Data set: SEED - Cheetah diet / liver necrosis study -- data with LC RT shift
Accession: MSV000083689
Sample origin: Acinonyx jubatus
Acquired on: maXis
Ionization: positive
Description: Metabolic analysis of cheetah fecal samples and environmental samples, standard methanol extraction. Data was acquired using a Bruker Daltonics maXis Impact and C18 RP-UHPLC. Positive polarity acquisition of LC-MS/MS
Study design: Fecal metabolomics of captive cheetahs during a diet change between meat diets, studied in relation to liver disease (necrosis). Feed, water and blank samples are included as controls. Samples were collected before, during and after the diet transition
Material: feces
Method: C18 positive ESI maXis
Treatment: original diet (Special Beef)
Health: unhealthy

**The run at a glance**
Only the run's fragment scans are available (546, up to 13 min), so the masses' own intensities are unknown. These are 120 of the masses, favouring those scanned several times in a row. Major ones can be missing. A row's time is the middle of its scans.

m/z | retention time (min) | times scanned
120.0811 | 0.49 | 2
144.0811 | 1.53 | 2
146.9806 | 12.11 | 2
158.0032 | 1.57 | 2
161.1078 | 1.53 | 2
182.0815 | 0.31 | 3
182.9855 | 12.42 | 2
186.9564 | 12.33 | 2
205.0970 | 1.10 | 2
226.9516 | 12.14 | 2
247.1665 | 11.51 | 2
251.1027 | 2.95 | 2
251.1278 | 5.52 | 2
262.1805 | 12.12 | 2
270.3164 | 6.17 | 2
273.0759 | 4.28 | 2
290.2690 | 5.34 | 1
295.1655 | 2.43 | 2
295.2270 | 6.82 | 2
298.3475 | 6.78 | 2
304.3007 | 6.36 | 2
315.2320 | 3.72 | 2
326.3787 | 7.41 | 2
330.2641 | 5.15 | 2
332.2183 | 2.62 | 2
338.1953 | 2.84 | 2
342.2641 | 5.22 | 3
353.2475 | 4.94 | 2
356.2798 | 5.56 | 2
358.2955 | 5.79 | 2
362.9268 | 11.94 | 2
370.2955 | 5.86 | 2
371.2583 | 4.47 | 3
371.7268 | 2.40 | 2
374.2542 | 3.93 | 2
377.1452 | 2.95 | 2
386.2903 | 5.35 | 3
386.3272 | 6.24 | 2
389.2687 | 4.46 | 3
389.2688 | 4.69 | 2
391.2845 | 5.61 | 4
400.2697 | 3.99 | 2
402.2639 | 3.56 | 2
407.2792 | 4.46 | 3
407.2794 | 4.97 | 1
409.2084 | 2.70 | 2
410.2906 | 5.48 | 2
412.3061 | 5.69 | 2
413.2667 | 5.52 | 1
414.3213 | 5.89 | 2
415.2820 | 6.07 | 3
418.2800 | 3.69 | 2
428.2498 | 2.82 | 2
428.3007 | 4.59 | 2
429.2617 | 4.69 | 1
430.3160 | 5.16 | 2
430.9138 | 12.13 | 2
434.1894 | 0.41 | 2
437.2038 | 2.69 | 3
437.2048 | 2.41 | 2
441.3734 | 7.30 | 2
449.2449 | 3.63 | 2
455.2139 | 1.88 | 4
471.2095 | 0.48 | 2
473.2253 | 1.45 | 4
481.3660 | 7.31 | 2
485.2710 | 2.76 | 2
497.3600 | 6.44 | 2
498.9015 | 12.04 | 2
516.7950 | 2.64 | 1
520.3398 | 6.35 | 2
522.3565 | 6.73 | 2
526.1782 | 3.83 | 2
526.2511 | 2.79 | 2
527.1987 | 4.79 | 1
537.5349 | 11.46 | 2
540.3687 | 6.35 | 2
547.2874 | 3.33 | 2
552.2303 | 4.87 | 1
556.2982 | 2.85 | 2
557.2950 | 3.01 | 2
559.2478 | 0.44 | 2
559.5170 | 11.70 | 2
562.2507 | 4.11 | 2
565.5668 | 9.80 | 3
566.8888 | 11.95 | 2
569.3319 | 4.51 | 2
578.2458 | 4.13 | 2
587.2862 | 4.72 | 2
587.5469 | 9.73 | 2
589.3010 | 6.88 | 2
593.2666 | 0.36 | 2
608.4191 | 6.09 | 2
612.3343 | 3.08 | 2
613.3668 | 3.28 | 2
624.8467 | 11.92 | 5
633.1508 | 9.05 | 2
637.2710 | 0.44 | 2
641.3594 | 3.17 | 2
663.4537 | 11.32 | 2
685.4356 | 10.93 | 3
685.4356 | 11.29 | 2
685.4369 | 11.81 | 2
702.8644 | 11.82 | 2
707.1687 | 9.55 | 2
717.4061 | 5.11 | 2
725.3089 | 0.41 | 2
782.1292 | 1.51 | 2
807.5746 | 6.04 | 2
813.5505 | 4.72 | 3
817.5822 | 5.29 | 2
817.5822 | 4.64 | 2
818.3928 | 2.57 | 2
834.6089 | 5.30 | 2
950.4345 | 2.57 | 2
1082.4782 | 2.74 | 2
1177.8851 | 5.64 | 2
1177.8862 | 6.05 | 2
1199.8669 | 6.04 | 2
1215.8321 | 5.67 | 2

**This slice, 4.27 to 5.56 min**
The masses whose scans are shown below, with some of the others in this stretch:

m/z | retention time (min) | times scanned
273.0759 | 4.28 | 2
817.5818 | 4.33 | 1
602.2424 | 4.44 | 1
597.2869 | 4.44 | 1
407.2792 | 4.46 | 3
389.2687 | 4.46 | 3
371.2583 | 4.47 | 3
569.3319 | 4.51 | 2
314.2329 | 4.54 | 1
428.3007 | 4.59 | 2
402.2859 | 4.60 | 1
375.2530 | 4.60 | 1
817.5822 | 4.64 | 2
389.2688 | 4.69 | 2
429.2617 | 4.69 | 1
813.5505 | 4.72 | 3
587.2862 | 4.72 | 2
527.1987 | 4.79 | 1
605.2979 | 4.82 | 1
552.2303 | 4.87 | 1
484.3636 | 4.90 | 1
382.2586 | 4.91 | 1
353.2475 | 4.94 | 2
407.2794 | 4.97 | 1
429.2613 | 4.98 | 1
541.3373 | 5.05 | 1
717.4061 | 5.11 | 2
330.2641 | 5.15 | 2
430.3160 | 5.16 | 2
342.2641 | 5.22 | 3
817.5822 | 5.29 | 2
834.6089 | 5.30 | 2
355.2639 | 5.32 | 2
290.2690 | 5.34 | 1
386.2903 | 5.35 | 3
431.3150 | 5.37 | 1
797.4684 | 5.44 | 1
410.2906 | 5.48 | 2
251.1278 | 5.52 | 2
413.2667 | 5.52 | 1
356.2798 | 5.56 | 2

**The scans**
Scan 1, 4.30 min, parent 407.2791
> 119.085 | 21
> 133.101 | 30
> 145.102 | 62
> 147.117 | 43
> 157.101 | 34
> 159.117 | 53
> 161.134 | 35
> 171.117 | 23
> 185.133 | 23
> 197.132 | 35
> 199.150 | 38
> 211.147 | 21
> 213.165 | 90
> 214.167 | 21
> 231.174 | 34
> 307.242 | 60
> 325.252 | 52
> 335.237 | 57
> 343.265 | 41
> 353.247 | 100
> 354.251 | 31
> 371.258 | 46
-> Neutral formula C24H38O5 ([M+H]+); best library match 3-alpha-7-beta-12-keto, SMILES CC(CCC(=O)O)C1CCC2C3C(O)CC4CC(O)CCC4(C)C3CC(=O)C12C. Class: Lipids and lipid-like molecules > Steroids and steroid derivatives.
Peak assignments: 371.258: C24H35O3+; 353.247: C24H33O2+; 343.265: C23H35O2+; 335.237: C24H31O+; 325.252: C23H33O+; 307.242: C23H31+; 231.174: C16H23O+; 213.165: C16H21+; 197.132: C15H17+; 185.133: C14H17+; 171.117: C13H15+; 161.134: C12H17+; 159.117: C12H15+; 157.101: C12H13+; 147.117: C11H15+; 145.102: C11H13+; 133.101: C10H13+; 119.085: C9H11+

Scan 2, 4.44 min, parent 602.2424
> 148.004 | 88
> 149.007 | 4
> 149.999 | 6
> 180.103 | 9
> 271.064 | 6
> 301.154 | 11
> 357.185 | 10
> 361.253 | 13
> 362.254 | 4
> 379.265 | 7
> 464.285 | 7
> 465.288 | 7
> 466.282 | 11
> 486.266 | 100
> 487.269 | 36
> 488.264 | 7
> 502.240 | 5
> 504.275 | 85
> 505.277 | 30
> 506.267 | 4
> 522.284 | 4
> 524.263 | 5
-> C26H45NO9S2, [M+Na]+, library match (level 2). SMILES CC(CCC(=O)NCCS(=O)(=O)O)C1CCC2C3CCC4CC(OS(=O)(=O)O)CCC4(C)C3CC(O)C12C.
Peak assignments: 504.275: C26H43NNaO5S+; 486.266: C25H42O7S+•; 466.282: C25H40NO7+; 379.265: C21H40NaO2S+; 362.254: C18H36NO6+; 361.253: C21H38NaOS+; 149.999: C5H5NNaOS+

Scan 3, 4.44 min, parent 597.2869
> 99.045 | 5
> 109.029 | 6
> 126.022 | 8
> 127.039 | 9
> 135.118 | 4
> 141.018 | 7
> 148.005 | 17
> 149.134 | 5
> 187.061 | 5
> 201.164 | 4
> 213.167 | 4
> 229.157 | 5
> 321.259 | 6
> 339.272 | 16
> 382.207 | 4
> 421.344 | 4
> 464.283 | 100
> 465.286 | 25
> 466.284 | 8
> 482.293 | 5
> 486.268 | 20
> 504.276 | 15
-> Elutes with scan 2, and together they fit one molecule, C26H45NO9S2, as [M+Na]+ there and [M+NH4]+ here. So this ion is probably C26H49N2O9S2+.

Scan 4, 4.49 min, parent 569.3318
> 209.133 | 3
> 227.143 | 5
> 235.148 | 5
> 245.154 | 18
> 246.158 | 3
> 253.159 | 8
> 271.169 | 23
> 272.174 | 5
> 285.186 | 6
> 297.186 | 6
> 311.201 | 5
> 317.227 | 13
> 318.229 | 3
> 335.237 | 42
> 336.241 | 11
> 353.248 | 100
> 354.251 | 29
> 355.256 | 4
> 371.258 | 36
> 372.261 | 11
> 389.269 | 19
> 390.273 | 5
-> Likely formula C30H48O10 ([M+H]+, ion C30H49O10+). Much of the strong signal is not assigned to this ion.

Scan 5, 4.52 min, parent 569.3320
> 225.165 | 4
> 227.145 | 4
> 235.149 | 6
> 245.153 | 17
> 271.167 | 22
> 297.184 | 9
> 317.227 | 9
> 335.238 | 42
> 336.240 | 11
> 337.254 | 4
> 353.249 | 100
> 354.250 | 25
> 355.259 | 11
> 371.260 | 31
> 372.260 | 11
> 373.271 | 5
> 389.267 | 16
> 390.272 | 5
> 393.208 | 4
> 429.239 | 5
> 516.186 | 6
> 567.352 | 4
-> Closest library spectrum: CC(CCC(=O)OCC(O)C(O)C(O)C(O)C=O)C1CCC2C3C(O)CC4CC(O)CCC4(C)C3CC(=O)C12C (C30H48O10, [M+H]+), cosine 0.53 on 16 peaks; too weak to name it.

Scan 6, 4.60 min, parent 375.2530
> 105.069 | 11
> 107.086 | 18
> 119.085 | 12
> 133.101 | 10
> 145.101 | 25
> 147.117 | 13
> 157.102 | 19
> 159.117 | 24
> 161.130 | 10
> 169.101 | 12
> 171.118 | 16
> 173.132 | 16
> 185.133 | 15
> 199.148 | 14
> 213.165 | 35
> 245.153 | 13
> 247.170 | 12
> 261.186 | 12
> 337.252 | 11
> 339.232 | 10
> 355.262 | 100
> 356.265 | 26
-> Ion formula C23H35O4+; adduct and structure open. (p = 0.97). Likely class: Steroids and steroid derivatives.
Possible structures (probability): CC(CC(=O)O)C1C(O)CC2C3C(O)CC4CC(O)CCC4(C)C3CC(O)C21C as [M+H-2H2O]+ (in silico) 0.08; CC(CC(=O)O)C1CCC2C3C(O)CC4CC(=O)CCC4(C)C3CC(O)C12C as [M+H-H2O]+ 0.07; CC(CC(=O)O)C1CCC2C3C(O)CC4CC(O)CC(O)C4(C)C3CC(O)C12C as [M+H-2H2O]+ (in silico) 0.06; something else 0.79
Peak assignments: 339.232: C23H31O2+; 261.186: C17H25O2+; 247.170: C16H23O2+; 213.165: C16H21+; 185.133: C14H17+; 173.132: C13H17+; 171.118: C13H15+; 169.101: C13H13+; 159.117: C12H15+; 157.102: C12H13+; 147.117: C11H15+; 145.101: C11H13+; 133.101: C10H13+; 107.086: C8H11+; 105.069: C8H9+

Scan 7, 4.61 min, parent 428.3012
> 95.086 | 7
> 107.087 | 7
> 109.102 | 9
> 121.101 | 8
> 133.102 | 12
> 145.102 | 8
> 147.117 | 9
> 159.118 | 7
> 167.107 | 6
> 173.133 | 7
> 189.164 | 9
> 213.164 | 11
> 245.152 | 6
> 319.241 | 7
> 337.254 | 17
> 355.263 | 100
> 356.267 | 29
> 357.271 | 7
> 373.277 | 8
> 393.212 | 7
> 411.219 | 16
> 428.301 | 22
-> Best ion formula, uncertain: C23H42NO6+. A better scan would help confirm this. Much of the strong signal is not assigned to this ion.

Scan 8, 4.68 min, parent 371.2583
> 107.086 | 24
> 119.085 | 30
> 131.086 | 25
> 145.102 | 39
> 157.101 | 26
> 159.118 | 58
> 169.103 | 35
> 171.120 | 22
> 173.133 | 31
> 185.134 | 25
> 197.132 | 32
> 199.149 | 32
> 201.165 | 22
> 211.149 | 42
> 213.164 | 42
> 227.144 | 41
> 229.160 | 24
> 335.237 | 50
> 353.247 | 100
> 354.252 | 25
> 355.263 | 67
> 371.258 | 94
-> This mass peaks at the same time as that of scan 1, and the two masses fit one molecule, C24H38O5, as [M+H]+ there and [M+H-2H2O]+ here. So this ion is probably C24H35O3+.
Possible structures for C24H38O5 [M+H-2H2O]+ (probability): 3-Dehydrocholic acid, CC(CCC(=O)O)C1CCC2C3C(O)CC4CC(=O)CCC4(C)C3CC(O)C12C 0.16; CC(CCC(=O)O)C1CCC2C3CCC4CC(O)CC(=O)C4(C)C3CC(O)C12C 0.08; 6beta,12alpha-Dihydroxy-3-oxo-5beta-cholan-24-oic Acid, CC(CCC(=O)O)C1CCC2C3CC(O)C4CC(=O)CCC4(C)C3CC(O)C12C 0.04; something else 0.72
Peak assignments: 371.258: C24H35O3+ precursor; 335.237: C24H31O+; 227.144: C16H19O+; 213.164: C16H21+; 211.149: C16H19+; 201.165: C15H21+; 199.149: C15H19+; 185.134: C14H17+; 173.133: C13H17+; 159.118: C12H15+; 157.101: C12H13+; 145.102: C11H13+; 131.086: C10H11+; 119.085: C9H11+; 107.086: C8H11+

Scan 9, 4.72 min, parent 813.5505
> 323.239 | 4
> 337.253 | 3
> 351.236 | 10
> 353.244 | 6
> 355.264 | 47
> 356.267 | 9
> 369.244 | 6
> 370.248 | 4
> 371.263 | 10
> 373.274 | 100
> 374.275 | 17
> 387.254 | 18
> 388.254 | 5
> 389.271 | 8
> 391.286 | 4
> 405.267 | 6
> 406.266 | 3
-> Best ion formula, uncertain: C48H77O10+. (p = 0.71).
Peak assignments: 391.286: C24H39O4+; 387.254: C24H35O4+; 373.274: C24H37O3+; 369.244: C24H33O3+; 355.264: C24H35O2+

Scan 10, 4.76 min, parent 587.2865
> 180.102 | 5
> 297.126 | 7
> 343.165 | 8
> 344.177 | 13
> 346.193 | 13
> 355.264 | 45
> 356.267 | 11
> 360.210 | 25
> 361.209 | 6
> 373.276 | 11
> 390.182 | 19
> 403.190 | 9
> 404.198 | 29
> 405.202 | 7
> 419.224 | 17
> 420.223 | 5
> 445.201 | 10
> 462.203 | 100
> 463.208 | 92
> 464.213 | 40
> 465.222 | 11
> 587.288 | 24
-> Likely formula C33H38N4O6 ([M+H]+, ion C33H39N4O6+). (p = 0.90). Likely class: Tetrapyrroles and derivatives.
Possible structures for C33H38N4O6 [M+H]+ (probability): C=CC1=C(C)C(=O)NC1=CC1=NC(=Cc2[nH]c(CC3NC(=O)C(CC)=C3C)c(C)c2CCC(=O)O)C(CCC(=O)O)=C1C (in silico) 0.12; something else 0.88
Peak assignments: 587.288: C33H39N4O6+ precursor; 462.203: C26H28N3O5+; 445.201: C28H29O5+; 404.198: C24H26N3O3+; 390.182: C23H24N3O3+; 373.276: C27H35N+•; 361.209: C15H29N4O6+; 360.210: C25H28O2+•; 346.193: C22H24N3O+; 344.177: C22H22N3O+; 343.165: C19H23N2O4+; 180.102: C10H14NO2+

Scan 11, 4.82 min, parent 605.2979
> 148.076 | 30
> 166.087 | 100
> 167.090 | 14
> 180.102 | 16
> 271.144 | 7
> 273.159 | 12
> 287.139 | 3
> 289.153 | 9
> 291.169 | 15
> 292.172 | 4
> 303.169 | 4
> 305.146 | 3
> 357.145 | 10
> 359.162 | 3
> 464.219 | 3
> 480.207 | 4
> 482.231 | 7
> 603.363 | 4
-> Likely formula C33H40N4O7 ([M+H]+, ion C33H41N4O7+). (p = 0.82).
Peak assignments: 482.231: C26H32N3O6+; 357.145: C19H21N2O5+; 180.102: C10H14NO2+; 166.087: C9H12NO2+; 148.076: C9H10NO+

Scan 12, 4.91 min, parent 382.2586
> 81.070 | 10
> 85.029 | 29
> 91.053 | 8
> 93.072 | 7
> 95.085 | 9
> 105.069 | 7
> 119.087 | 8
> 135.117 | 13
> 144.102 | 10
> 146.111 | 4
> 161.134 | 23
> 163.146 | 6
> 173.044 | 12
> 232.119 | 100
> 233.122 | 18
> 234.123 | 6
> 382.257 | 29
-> Ion formula C21H36NO5+; adduct and structure open. A better scan would help confirm this. (p = 0.97).
Peak assignments: 382.257: C21H36NO5+ precursor; 232.119: C10H18NO5+; 161.134: C12H17+; 144.102: C7H14NO2+; 135.117: C10H15+; 105.069: C8H9+; 95.085: C7H11+; 85.029: C4H5O2+; 81.070: C6H9+

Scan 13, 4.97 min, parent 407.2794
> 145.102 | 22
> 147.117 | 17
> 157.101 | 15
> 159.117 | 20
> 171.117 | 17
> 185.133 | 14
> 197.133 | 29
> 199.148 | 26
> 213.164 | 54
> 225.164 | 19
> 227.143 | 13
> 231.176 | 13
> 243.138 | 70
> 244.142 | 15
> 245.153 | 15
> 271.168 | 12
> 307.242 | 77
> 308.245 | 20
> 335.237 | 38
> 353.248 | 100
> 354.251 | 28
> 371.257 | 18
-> 3-alpha-7-beta-12-keto, C24H38O5, [M+H]+, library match (level 2). SMILES CC(CCC(=O)O)C1CCC2C3C(O)CC4CC(O)CCC4(C)C3CC(=O)C12C. Belongs to Lipids and lipid-like molecules / Steroids and steroid derivatives.
Peak assignments: 353.248: C24H33O2+; 335.237: C24H31O+; 307.242: C23H31+; 231.176: C16H23O+; 213.164: C16H21+; 199.148: C15H19+; 197.133: C15H17+; 185.133: C14H17+; 171.117: C13H15+; 159.117: C12H15+; 157.101: C12H13+; 147.117: C11H15+; 145.102: C11H13+

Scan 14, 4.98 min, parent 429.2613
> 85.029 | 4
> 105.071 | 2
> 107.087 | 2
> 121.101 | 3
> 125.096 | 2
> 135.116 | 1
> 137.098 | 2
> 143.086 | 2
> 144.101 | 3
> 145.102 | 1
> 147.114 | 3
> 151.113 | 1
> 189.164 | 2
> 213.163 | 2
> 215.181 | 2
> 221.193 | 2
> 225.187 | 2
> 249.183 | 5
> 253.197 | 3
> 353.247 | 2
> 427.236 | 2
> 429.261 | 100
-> Elutes with scan 13, and the two masses fit one molecule, C24H38O5, as [M+H]+ there and [M+Na]+ here. The ion is then C24H38NaO5+.
Peak assignments: 429.261: C24H38NaO5+ precursor; 353.247: C24H33O2+; 249.183: C14H26NaO2+; 215.181: C16H23+; 213.163: C16H21+; 189.164: C14H21+; 151.113: C10H15O+; 143.086: C11H11+; 135.116: C10H15+; 125.096: C8H13O+; 121.101: C9H13+; 105.071: C8H9+; 85.029: C4H5O2+

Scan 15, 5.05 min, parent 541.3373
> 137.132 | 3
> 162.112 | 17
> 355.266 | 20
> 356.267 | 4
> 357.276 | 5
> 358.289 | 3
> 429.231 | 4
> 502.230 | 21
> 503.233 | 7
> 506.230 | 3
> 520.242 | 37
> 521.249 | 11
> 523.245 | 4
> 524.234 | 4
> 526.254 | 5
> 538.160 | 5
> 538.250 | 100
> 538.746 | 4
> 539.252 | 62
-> Ion formula C29H49O9+; adduct and structure open. A better scan would help confirm this. Much of the strong signal is not assigned to this ion.

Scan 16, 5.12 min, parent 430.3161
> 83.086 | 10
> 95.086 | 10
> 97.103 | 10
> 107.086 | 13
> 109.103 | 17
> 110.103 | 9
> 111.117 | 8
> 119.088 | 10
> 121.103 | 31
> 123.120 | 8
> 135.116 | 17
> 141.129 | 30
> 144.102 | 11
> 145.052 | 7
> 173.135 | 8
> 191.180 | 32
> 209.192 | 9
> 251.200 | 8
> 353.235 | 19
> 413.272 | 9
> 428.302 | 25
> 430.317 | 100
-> Best ion formula, uncertain: C23H44NO6+.

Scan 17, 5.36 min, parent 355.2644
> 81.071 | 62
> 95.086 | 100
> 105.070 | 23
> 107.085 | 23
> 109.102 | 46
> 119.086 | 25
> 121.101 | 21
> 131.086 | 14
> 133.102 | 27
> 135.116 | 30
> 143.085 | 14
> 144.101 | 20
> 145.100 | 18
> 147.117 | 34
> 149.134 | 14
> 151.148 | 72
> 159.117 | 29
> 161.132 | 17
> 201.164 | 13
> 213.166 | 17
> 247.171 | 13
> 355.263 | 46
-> Likely formula C24H38O4 ([M+H-2H2O]+, ion C24H35O2+). (p = 0.72). Likely class: Steroids and steroid derivatives.
Possible structures for C24H38O4 [M+H-2H2O]+ (probability): Apocholic acid, CC(CCC(=O)O)C1CCC2=C3CCC4CC(O)CCC4(C)C3CC(O)C21C 0.19; CC(CCC(=O)O)C1CCC2C3C(O)CC4CCC=CC4(C)C3CC(O)C12C 0.07; something else 0.74
Peak assignments: 355.263: C24H35O2+ precursor; 201.164: C15H21+; 161.132: C12H17+; 159.117: C12H15+; 151.148: C11H19+; 147.117: C11H15+; 135.116: C10H15+; 133.102: C10H13+; 131.086: C10H11+; 121.101: C9H13+; 119.086: C9H11+; 109.102: C8H13+; 107.085: C8H11+; 105.070: C8H9+; 95.086: C7H11+; 81.071: C6H9+

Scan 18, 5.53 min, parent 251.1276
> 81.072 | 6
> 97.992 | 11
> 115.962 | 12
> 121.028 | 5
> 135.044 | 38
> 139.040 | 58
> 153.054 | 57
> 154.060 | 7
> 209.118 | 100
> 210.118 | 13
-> Likely formula C14H18O4 ([M+H]+, ion C14H19O4+). (p = 0.79).
Peak assignments: 209.118: C12H17O3+; 153.054: C8H9O3+; 139.040: C7H7O3+; 135.044: C8H7O2+; 121.028: C7H5O2+

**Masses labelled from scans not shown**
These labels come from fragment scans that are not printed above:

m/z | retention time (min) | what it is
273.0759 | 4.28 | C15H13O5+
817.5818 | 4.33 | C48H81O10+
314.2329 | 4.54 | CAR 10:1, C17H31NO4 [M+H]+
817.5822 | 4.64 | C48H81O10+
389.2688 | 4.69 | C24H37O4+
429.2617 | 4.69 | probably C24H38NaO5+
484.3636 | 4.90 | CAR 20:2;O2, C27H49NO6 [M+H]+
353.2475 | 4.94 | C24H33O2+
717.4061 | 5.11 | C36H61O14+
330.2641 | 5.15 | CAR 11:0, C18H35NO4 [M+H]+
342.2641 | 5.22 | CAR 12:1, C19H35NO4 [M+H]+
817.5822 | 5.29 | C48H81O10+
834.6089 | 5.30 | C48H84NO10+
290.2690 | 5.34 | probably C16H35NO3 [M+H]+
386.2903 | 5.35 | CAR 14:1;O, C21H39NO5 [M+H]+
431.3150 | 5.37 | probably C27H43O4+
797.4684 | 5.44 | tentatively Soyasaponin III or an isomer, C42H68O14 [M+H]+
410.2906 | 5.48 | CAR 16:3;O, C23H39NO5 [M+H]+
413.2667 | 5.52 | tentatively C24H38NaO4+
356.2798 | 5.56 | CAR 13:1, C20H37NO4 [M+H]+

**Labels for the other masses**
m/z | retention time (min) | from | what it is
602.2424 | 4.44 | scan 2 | putatively CC(CCC(=O)NCCS(=O)(=O)O)C1CCC2C3CCC4CC(OS(=O)(=O)O)CCC4(C)C3CC(O)C12C, C26H45NO9S2 [M+Na]+
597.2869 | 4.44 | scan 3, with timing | probably [M+NH4]+ of the molecule that gives 602.2424 (C26H45NO9S2)
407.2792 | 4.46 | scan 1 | putatively 3-alpha-7-beta-12-keto, C24H38O5 [M+H]+
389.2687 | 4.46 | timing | probably [M+H-H2O]+ of the molecule that gives 407.2792 (putatively 3-alpha-7-beta-12-keto)
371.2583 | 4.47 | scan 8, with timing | probably [M+H-2H2O]+ of the molecule that gives 407.2792 (putatively 3-alpha-7-beta-12-keto)
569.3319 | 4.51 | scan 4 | probably C30H48O10 [M+H]+ (the spectrum may be mixed)
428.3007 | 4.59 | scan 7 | tentatively C23H42NO6+ (the spectrum may be mixed)
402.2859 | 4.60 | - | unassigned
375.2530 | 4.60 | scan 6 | C23H35O4+
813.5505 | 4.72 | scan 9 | tentatively C48H77O10+
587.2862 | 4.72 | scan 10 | probably C33H38N4O6 [M+H]+
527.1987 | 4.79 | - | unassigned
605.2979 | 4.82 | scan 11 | probably C33H40N4O7 [M+H]+
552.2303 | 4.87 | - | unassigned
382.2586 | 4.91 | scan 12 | probably C21H36NO5+
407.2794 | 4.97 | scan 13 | putatively 3-alpha-7-beta-12-keto, C24H38O5 [M+H]+
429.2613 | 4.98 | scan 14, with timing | probably [M+Na]+ of the molecule that gives 407.2794 (putatively 3-alpha-7-beta-12-keto)
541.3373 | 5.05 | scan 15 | probably C29H49O9+ (the spectrum may be mixed)
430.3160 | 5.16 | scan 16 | tentatively C23H44NO6+
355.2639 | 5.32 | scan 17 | probably C24H38O4 [M+H-2H2O]+
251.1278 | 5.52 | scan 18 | probably C14H18O4 [M+H]+

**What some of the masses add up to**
- At 4.44 min, 2 masses probably come from one molecule, putatively CC(CCC(=O)NCCS(=O)(=O)O)C1CCC2C3CCC4CC(OS(=O)(=O)O)CCC4(C)C3CC(O)C12C (C26H45NO9S2): 602.2424 [M+Na]+ and 597.2869 [M+NH4]+.
- At 4.46 min, 3 masses probably come from one molecule, putatively 3-alpha-7-beta-12-keto (C24H38O5): 407.2792 [M+H]+, 389.2687 [M+H-H2O]+ and 371.2583 [M+H-2H2O]+.
- At 4.97 min, 2 masses probably come from one molecule, putatively 3-alpha-7-beta-12-keto (C24H38O5): 407.2794 [M+H]+ and 429.2613 [M+Na]+.